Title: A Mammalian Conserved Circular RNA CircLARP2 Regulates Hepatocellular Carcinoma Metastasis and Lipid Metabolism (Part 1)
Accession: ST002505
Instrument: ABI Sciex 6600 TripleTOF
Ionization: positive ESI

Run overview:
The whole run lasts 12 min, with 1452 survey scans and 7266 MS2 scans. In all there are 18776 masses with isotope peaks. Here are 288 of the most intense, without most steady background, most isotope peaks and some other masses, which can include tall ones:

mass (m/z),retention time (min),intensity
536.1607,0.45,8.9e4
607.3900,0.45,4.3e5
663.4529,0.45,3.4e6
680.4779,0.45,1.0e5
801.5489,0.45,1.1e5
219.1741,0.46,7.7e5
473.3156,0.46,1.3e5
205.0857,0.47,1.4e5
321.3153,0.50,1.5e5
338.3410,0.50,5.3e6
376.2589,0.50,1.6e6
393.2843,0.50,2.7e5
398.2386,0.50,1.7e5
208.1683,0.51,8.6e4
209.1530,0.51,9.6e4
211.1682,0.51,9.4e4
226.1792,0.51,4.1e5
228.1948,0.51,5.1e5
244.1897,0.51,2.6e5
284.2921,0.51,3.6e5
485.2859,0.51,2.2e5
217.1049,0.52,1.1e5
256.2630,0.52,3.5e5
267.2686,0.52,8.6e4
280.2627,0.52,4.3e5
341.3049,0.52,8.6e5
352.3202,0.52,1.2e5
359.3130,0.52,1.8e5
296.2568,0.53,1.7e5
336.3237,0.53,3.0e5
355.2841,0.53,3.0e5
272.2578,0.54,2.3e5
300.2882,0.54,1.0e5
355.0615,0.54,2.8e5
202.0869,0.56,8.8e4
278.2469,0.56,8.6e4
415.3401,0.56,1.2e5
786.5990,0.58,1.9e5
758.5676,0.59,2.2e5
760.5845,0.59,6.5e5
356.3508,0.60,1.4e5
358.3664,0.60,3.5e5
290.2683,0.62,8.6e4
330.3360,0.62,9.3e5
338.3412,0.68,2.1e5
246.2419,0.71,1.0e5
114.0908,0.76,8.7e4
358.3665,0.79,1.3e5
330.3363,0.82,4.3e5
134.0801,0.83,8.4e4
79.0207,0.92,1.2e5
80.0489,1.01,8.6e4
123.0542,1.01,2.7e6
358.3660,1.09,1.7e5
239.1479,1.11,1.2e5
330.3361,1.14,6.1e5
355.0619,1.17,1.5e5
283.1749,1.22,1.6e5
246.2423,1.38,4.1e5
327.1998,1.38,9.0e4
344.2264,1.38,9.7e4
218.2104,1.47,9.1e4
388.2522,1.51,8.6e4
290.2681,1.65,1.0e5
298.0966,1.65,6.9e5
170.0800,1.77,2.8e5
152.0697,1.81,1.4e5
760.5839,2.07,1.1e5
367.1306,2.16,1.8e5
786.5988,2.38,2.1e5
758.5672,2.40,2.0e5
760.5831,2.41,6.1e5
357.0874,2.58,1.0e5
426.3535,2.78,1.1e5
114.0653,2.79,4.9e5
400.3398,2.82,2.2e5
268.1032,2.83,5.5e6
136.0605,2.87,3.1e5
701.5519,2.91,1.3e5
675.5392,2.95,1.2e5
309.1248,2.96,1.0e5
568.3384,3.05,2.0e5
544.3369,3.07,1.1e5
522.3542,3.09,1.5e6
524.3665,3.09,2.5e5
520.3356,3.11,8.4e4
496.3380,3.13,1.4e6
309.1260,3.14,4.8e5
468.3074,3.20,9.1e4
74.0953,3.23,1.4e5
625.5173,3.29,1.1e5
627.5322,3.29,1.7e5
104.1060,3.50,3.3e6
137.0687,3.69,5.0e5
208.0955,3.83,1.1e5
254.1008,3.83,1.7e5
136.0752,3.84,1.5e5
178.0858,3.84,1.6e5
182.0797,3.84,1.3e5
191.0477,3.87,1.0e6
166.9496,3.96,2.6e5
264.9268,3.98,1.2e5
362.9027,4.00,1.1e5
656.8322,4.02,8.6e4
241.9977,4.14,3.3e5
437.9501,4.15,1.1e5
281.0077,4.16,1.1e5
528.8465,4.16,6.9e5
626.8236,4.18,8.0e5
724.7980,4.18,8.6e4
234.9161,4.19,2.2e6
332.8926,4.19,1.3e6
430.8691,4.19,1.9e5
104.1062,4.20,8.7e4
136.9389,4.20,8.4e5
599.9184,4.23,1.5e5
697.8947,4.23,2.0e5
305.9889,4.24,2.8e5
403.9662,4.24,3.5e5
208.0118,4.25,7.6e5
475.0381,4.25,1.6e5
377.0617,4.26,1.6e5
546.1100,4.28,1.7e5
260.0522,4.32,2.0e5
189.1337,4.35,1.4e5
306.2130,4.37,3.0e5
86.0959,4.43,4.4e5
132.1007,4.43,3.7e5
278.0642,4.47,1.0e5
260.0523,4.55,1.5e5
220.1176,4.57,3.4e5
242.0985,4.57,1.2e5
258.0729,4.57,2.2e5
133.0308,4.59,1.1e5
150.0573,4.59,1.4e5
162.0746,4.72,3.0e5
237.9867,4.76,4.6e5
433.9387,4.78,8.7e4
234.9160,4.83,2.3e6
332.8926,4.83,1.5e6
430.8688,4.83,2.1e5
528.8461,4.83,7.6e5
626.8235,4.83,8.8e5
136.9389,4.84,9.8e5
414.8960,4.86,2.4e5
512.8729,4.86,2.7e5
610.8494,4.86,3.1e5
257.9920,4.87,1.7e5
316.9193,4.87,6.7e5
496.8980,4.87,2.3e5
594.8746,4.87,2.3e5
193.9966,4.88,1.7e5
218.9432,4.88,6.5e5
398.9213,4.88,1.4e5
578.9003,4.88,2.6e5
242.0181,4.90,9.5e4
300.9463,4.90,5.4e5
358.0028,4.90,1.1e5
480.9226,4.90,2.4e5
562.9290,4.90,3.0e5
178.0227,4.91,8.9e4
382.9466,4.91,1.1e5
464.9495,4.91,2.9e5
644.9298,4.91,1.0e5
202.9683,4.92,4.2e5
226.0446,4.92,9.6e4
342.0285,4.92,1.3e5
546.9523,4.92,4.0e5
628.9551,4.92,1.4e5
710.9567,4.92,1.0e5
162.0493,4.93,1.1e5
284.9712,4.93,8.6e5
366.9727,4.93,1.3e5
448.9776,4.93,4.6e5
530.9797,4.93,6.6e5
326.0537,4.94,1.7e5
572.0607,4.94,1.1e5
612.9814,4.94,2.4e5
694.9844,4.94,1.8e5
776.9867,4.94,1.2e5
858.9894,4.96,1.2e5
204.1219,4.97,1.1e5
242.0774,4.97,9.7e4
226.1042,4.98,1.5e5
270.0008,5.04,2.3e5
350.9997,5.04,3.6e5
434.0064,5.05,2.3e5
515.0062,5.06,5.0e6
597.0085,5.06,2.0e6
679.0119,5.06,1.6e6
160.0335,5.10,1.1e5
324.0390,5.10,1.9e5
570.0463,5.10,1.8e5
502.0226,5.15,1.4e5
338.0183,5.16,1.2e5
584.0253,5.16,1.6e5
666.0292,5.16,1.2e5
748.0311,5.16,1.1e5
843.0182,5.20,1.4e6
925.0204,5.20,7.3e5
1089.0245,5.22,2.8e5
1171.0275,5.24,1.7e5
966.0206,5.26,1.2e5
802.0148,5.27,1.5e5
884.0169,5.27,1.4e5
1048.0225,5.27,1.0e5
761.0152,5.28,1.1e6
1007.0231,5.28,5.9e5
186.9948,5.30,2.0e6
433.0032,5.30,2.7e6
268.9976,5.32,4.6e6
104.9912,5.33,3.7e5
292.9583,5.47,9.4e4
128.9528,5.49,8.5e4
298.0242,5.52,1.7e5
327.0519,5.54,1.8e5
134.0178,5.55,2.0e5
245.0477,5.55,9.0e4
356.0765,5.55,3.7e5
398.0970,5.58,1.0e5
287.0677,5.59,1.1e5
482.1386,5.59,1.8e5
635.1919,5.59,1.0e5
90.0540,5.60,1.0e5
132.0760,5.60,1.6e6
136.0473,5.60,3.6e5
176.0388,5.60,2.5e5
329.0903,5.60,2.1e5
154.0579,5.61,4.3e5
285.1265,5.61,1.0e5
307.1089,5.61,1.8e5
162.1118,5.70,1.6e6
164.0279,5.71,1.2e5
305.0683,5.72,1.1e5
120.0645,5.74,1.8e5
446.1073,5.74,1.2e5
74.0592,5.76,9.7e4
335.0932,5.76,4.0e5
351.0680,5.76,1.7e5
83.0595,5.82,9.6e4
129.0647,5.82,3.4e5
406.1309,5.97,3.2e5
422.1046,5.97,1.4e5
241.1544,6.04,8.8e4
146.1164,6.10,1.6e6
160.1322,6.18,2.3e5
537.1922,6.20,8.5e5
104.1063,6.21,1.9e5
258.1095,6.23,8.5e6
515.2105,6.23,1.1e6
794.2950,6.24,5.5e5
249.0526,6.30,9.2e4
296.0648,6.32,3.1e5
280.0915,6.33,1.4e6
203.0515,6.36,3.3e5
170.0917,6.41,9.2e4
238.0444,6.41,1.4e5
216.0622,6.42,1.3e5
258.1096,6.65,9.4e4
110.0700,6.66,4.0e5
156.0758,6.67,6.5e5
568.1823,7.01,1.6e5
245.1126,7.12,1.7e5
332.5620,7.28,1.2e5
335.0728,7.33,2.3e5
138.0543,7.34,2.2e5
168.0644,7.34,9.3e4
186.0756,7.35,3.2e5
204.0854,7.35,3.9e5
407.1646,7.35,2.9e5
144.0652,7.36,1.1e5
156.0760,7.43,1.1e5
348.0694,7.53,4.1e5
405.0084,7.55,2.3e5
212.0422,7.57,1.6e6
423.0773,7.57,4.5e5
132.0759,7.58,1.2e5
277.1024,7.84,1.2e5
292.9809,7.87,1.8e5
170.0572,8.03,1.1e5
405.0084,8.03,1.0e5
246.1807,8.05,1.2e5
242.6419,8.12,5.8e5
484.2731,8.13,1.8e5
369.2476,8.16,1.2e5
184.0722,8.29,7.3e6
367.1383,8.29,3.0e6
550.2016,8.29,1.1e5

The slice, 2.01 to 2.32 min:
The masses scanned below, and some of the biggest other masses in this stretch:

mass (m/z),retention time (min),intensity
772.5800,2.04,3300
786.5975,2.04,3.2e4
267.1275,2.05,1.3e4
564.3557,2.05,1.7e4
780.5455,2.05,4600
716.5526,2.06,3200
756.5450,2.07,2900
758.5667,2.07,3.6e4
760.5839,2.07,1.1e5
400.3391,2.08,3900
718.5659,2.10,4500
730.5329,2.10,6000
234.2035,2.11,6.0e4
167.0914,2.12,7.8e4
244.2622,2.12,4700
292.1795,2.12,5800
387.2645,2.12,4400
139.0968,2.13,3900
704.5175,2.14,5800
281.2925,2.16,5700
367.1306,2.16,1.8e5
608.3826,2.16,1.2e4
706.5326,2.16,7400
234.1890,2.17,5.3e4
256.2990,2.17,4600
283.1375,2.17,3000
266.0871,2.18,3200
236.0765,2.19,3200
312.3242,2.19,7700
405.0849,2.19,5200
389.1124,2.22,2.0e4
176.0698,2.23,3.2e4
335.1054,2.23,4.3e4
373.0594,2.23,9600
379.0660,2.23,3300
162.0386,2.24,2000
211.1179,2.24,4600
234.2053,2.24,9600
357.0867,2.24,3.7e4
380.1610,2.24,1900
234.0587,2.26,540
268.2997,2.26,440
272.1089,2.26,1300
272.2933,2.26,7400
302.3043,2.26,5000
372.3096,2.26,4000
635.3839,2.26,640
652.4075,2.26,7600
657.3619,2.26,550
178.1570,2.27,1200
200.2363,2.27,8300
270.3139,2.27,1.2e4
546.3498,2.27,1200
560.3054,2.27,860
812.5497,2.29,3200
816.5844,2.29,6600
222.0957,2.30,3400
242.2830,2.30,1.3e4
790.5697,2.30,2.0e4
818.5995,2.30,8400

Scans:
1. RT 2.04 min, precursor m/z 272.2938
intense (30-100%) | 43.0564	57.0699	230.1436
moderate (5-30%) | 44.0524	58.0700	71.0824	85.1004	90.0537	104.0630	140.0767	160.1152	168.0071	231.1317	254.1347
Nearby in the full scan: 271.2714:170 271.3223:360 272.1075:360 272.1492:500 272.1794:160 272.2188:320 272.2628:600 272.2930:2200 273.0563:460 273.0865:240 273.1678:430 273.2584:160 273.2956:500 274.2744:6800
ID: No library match. No confident formula. Fragments with one fitting formula: 85.1004 C6H13+, 57.0699 C4H9+.

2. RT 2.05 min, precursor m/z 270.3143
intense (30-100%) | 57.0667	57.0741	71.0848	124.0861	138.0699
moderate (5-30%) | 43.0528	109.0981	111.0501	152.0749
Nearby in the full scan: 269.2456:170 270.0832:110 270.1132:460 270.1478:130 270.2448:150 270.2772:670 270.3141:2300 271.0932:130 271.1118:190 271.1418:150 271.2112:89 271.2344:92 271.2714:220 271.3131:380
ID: Best ion formula, uncertain: C18H40N+. Much of the strong signal is not assigned to this ion.

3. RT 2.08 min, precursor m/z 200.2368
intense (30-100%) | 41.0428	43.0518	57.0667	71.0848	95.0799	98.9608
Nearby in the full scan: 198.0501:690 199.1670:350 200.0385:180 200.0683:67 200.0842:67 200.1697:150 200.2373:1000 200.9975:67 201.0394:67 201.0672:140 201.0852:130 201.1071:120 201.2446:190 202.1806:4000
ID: Best ion formula, uncertain: C13H30N+. Much of the strong signal is not assigned to this ion.

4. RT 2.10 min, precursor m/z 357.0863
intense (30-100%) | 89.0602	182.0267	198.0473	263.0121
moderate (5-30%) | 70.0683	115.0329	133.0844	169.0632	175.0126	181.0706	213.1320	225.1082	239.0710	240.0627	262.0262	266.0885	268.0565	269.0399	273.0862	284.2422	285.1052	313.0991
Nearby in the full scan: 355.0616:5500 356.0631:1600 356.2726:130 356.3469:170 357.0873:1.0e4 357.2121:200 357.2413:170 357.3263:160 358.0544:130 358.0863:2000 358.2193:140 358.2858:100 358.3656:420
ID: [M+Na]+ of C16H18N2O4S; a weak lead is Penicillin G, CC1(C)SC2C(NC(=O)Cc3ccccc3)C(=O)N2C1C(=O)O or something close to it. Confidence 0.67.
Peak formulas, by exact mass: 115.0329 C4H7N2S+; 182.0267 C8H8NO2S+; 240.0627 C12H11NNaO3+; 268.0565 C13H11NNaO4+ (C3H7NS lost); 269.0399 C14H9N2O2S+; 313.0991 C15H18N2NaO2S+ (CO2 lost)

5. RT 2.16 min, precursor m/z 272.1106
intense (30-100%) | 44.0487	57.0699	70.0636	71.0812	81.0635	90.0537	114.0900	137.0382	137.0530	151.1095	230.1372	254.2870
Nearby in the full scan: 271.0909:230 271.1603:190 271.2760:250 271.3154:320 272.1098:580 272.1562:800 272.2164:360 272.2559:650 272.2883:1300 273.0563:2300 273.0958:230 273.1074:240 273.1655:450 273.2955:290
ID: Best ion formula, uncertain: C10H19NNaO6+. This ion alone may not settle the call. Confidence 0.54. The spectrum may be mixed.
Peak formulas, by exact mass: 44.0487 C2H6N+; 57.0699 C4H9+; 70.0636 C4H8N+; 90.0537 C3H8NO2+; 114.0900 C6H12NO+; 151.1095 C8H16NaO+

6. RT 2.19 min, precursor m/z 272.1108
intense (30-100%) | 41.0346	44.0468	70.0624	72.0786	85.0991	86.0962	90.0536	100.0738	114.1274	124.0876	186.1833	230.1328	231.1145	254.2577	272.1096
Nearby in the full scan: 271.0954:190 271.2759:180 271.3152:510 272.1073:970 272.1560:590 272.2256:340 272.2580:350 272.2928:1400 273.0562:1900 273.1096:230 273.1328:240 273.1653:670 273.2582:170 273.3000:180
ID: Best ion formula, uncertain: C10H19NNaO6+. This ion alone may not settle the call.

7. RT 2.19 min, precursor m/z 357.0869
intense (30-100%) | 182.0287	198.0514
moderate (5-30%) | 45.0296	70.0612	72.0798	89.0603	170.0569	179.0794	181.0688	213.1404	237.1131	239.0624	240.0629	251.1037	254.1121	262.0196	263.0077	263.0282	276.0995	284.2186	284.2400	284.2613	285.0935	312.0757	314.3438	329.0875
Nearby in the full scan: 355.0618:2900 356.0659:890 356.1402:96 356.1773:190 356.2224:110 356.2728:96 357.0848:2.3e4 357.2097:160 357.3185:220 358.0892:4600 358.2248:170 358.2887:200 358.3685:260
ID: [M+Na]+ of C16H18N2O4S; a weak lead is Penicillin G, CC1(C)SC2C(NC(=O)Cc3ccccc3)C(=O)N2C1C(=O)O or something close to it. Confidence 0.56.
Peak formulas, by exact mass: 72.0798 C4H10N+; 170.0569 C9H9NNaO+; 179.0794 C7H12N2NaO2+; 181.0688 C10H13OS+; 198.0514 C10H9NNaO2+; 213.1404 C14H17N2+; 237.1131 C13H17O4+; 263.0077 C9H8N2NaO4S+ (C7H10 lost); 276.0995 C16H15NNaO2+ (H3NO2S lost); 285.0935 C15H18NaO2S+ (CN2O2 lost)

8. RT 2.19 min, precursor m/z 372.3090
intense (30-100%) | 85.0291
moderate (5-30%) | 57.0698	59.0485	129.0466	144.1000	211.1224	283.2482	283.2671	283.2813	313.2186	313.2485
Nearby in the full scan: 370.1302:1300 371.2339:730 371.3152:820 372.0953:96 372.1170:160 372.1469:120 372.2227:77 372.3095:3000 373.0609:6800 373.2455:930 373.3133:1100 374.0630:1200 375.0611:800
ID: Best ion formula, uncertain: C21H42NO4+. Confidence 0.51.
Peak formulas, by exact mass: 57.0698 C4H9+; 59.0485 C3H7O+; 85.0291 C4H5O2+

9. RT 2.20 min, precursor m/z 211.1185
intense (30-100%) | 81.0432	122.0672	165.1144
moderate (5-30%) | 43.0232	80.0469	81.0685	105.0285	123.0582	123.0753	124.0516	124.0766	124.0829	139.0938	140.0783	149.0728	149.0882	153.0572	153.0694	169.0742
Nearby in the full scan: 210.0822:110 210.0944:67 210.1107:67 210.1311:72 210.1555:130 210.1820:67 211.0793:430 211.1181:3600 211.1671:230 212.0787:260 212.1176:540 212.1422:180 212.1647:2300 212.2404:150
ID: Best ion formula, uncertain: C9H15N4O2+. This spectrum alone may not be enough to confirm it. Much of the strong signal is not assigned to this ion.

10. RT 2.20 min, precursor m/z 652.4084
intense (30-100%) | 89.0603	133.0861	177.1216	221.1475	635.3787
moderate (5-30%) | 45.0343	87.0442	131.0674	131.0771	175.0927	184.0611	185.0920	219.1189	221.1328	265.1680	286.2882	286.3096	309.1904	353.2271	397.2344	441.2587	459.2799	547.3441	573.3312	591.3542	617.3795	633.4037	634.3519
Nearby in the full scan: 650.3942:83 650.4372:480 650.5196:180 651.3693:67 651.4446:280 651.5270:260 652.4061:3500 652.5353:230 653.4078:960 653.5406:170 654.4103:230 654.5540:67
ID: Best ion formula, uncertain: C28H62NO15+. Confidence 0.74. Likely class: Organooxygen compounds.
Peak formulas, by exact mass: 45.0343 C2H5O+; 87.0442 C4H7O2+; 89.0603 C4H9O2+; 133.0861 C6H13O3+; 184.0611 C8H10NO4+; 221.1328 C17H17+; 286.3096 C18H40NO+; 309.1904 C14H29O7+; 353.2271 C27H29+; 459.2799 C20H43O11+; 591.3542 C26H55O14+ (C2H7NO lost); 617.3795 C28H57O14+ (H2O + NH3 lost); 635.3787 C28H59O15+ (NH3 lost)

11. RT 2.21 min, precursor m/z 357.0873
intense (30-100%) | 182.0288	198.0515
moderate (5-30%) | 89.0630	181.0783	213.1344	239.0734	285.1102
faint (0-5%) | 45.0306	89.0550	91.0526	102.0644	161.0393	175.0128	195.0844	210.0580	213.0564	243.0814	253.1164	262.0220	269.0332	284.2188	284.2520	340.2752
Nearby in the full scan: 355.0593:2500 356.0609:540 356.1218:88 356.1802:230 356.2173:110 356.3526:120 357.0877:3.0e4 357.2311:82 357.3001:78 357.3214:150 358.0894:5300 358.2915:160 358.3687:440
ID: Likely Penicillin G, CC1(C)SC2C(NC(=O)Cc3ccccc3)C(=O)N2C1C(=O)O or a close isomer (C16H18N2O4S, [M+Na]+). Confidence 0.89. Likely class: Peptidomimetics.
Peak formulas, by exact mass: 198.0515 C10H9NNaO2+; 239.0734 C12H15O3S+; 285.1102 C15H18NaO4+ (CN2S lost)

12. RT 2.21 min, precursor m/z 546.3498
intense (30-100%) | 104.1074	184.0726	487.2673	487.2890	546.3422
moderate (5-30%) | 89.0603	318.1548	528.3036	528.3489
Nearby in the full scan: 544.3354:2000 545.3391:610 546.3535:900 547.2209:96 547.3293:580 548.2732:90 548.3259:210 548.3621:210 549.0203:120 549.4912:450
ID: Likely the lipid LPC 18:0 (C26H54NO7P, [M+Na]+). This scan alone may not settle the call. Confidence 0.85.
Peak formulas, by exact mass: 104.1074 C5H14NO+

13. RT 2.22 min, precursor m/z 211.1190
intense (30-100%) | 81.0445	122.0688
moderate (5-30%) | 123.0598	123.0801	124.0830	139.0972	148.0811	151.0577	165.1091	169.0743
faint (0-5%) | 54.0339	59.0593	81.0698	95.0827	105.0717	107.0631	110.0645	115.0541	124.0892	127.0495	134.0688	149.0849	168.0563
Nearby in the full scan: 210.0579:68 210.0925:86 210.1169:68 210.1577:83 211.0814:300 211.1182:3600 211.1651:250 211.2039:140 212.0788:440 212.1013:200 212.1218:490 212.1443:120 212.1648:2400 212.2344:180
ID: Best ion formula, uncertain: C9H15N4O2+. This spectrum alone may not be enough to confirm it. Confidence 0.66.
Candidates for C9H14N4O2 [M+H]+, with the chance of each: Cc1ncc(CNC(=O)C(C)O)c(N)n1 (in silico) (0.12); other (0.88)
Peak formulas, by exact mass: 54.0339 C3H4N+; 59.0593 C2H7N2+; 81.0445 C4H5N2+; 81.0698 C6H9+; 127.0495 C5H7N2O2+ (C4H8N2 lost); 139.0972 C6H11N4+ (C3H4O2 lost)

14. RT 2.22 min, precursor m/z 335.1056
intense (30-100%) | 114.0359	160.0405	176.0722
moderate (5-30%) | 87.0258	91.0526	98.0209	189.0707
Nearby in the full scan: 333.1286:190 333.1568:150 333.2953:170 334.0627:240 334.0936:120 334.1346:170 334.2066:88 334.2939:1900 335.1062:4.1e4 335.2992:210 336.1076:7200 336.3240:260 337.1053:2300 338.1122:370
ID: Comes out with scan 11, and the two masses fit one molecule, C16H18N2O4S, as [M+Na]+ there and [M+H]+ here. Level 2: Penicillin G | C16H18N2O4S | [M+H]+ | CC1(C)SC2C(N=C(O)Cc3ccccc3)C(=O)N2C1C(=O)O. (Organic acids and derivatives > Carboxylic acids and derivatives).
Peak formulas, by exact mass: 87.0258 C4H7S+; 114.0359 C5H8NS+; 160.0405 C9H6NO2+; 176.0722 C7H14NO2S+

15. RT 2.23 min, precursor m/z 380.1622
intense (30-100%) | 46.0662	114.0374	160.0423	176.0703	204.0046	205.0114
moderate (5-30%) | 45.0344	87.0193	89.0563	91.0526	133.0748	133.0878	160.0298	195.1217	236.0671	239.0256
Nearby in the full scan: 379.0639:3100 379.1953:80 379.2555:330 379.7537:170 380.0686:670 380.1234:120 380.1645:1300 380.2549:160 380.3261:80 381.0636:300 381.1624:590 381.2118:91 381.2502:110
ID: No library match. Ranked ion formulas (unconfirmed): C18H26N3O4S+ 0.32. Fragments with one fitting formula: 46.0662 C2H8N+, 45.0344 C2H5O+.

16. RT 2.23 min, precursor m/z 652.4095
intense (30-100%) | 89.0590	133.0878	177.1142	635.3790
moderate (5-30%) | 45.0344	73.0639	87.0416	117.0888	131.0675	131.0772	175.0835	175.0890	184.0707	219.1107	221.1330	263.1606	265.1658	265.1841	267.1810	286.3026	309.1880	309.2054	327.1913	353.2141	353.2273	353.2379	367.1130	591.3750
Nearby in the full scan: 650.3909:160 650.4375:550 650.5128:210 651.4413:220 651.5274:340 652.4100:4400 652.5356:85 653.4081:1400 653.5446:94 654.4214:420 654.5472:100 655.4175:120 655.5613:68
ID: Best ion formula, uncertain: C28H62NO15+. Confidence 0.88. Likely class: Organooxygen compounds.
Peak formulas, by exact mass: 45.0344 C2H5O+; 73.0639 C4H9O+; 89.0590 C4H9O2+; 221.1330 C17H17+; 265.1658 C12H25O6+; 267.1810 C12H27O6+; 309.1880 C14H29O7+; 309.2054 C18H29O4+; 353.2273 C27H29+; 635.3790 C28H59O15+ (NH3 lost)

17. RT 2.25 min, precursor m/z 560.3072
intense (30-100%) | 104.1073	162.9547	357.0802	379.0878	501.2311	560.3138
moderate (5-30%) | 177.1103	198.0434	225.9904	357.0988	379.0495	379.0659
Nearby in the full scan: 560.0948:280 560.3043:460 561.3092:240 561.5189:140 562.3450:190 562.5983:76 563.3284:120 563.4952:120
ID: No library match. No confident formula. Neutral losses: C3H9N to 501.2311. Fragments with one fitting formula: 104.1073 C5H14NO+. Possible markers: 104.1073 (choline).

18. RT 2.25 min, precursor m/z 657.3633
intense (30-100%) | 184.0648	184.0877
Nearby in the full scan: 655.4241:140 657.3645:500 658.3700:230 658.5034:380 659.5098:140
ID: Comes out with scan 10, and the two masses fit one molecule, C28H58O15, as [M+NH4]+ there and [M+Na]+ here. So this ion is probably C28H58NaO15+.

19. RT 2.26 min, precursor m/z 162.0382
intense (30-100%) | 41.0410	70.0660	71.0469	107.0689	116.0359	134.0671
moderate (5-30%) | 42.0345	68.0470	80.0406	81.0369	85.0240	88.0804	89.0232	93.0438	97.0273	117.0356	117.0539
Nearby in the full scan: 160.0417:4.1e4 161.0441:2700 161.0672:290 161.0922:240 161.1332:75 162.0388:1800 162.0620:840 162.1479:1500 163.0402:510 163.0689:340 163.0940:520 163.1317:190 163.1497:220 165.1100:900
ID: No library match. No confident formula. Fragments with one fitting formula: 89.0232 C3H5O3+. The spectrum may be mixed.

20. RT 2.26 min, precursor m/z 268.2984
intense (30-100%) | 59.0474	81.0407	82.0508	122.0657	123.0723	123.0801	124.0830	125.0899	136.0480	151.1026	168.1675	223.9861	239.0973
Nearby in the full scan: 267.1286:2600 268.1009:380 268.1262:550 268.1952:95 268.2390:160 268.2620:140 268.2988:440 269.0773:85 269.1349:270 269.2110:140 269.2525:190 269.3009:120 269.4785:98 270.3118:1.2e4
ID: Best ion formula, uncertain: C18H38N+. This scan alone may not settle the call. Much of the strong signal is not assigned to this ion. The spectrum may be mixed.

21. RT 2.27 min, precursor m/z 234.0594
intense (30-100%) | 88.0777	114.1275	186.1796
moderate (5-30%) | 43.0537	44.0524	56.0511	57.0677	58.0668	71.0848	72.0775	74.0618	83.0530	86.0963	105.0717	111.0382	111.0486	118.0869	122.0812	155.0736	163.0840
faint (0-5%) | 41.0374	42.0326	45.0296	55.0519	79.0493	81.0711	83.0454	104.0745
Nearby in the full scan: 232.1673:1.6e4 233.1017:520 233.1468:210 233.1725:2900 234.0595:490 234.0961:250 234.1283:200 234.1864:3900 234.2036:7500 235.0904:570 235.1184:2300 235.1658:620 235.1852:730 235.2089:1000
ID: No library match. No confident formula. Fragments with one fitting formula: 122.0812 C4H12NO3+, 43.0537 C3H7+. The spectrum may be mixed.

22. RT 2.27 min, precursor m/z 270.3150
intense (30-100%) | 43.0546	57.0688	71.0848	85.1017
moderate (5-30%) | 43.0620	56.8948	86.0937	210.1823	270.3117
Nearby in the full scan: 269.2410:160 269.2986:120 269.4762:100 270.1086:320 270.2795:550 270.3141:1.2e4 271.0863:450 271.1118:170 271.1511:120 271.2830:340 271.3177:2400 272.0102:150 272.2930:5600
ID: Ion formula C18H40N+; adduct and structure open. Confidence 1.00. Likely class: Organonitrogen compounds.
Peak formulas, by exact mass: 43.0546 C3H7+; 57.0688 C4H9+; 71.0848 C5H11+; 85.1017 C6H13+

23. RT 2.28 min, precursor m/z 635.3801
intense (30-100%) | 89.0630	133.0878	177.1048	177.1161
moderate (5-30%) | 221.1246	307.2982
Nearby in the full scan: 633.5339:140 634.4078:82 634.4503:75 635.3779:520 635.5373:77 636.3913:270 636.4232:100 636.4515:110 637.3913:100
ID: Appears at about the same time as scan 10, and the two masses fit one molecule, C28H58O15, as [M+NH4]+ there and [M+H]+ here. That would make the ion C28H59O15+.

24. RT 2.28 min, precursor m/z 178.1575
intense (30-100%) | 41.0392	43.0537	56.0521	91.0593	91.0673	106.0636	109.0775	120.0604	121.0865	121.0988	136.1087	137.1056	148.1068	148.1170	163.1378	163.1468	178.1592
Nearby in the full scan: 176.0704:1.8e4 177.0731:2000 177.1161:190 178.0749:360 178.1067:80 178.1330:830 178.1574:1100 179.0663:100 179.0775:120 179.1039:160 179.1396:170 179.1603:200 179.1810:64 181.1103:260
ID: Ion formula C12H20N+; adduct and structure open. This scan alone may not settle the call. Much of the strong signal is not assigned to this ion. The spectrum may be mixed.

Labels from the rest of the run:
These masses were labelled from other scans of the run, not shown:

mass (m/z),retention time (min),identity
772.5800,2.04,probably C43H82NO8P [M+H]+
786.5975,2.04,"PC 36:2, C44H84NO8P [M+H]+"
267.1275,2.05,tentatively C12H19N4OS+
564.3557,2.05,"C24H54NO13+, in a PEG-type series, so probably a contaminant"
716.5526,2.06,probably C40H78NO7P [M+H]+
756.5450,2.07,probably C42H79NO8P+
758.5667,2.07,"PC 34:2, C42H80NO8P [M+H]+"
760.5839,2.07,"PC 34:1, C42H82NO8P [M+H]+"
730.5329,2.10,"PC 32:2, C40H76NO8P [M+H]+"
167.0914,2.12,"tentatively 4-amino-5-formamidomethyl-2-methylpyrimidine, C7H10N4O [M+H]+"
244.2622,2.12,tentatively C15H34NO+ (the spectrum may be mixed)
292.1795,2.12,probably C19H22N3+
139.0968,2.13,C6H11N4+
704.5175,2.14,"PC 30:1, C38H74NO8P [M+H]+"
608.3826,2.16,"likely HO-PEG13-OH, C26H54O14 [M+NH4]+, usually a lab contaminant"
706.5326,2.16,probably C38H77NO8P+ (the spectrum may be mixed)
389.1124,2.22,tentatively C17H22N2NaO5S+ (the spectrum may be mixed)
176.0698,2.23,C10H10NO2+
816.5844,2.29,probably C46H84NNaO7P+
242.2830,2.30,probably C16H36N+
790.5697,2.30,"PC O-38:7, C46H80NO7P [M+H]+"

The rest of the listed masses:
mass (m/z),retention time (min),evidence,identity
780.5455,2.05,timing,probably [M+Na]+ of the molecule that gives 758.5667 (PC 34:2)
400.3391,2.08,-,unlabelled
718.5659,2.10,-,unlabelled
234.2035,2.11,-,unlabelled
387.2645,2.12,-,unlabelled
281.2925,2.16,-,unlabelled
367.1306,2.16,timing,probably [M+H]+ of the molecule that gives 389.1124 (tentatively C17H22N2O5S)
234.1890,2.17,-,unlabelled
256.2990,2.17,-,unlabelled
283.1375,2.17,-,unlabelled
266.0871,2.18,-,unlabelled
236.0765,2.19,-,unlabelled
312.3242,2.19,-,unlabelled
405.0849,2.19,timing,probably [M+K]+ of the molecule that gives 389.1124 (tentatively C17H22N2O5S)
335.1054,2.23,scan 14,"putatively Penicillin G, C16H18N2O4S [M+H]+"
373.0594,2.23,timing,probably [M+K]+ of the molecule that gives 335.1054 (putatively Penicillin G)
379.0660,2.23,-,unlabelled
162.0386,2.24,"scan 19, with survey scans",probably an isotope peak of 160.0416
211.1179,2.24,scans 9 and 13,tentatively C9H15N4O2+ (the spectrum may be mixed)
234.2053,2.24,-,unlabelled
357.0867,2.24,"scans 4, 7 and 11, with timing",probably [M+Na]+ of the molecule that gives 335.1054 (putatively Penicillin G)
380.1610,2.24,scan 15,unlabelled
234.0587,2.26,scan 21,unlabelled
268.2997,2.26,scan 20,tentatively C18H38N+ (the spectrum may be mixed)
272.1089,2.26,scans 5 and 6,tentatively C10H19NNaO6+ (the spectrum may be mixed)
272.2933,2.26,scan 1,unlabelled
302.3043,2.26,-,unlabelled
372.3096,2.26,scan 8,tentatively C21H42NO4+
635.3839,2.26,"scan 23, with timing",probably [M+H]+ of the molecule that gives 652.4075 (tentatively C28H58O15)
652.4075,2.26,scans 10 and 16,"tentatively C28H62NO15+, which with 635.3839 and 657.3619 fits [M+NH4]+ of C28H58O15"
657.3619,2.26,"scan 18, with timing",probably [M+Na]+ of the molecule that gives 652.4075 (tentatively C28H58O15)
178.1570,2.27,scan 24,probably C12H20N+ (the spectrum may be mixed)
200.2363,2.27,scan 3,tentatively C13H30N+ (the spectrum may be mixed)
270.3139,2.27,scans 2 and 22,tentatively C18H40N+ (the spectrum may be mixed)
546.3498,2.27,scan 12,"likely LPC 18:0, C26H54NO7P [M+Na]+"
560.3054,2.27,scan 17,unlabelled
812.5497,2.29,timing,probably [M+Na]+ of the molecule that gives 790.5697 (PC O-38:7)
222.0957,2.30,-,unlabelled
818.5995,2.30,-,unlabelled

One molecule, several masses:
- At 2.07 min, 2 masses probably come from one molecule, PC 34:2 (C42H80NO8P): 758.5667 [M+H]+ and 780.5455 [M+Na]+.
- At 2.22 min, 3 masses probably come from one molecule, C17H22N2O5S: 389.1124 [M+Na]+, 367.1306 [M+H]+ and 405.0849 [M+K]+.
- At 2.23 min, 3 masses probably come from one molecule, putatively Penicillin G (C16H18N2O4S): 335.1054 [M+H]+, 357.0867 [M+Na]+ and 373.0594 [M+K]+.
- At 2.26 min, 3 masses probably come from one molecule, C28H58O15: 652.4075 [M+NH4]+, 635.3839 [M+H]+ and 657.3619 [M+Na]+.
- At 2.30 min, 2 masses probably come from one molecule, PC O-38:7 (C46H80NO7P): 790.5697 [M+H]+ and 812.5497 [M+Na]+.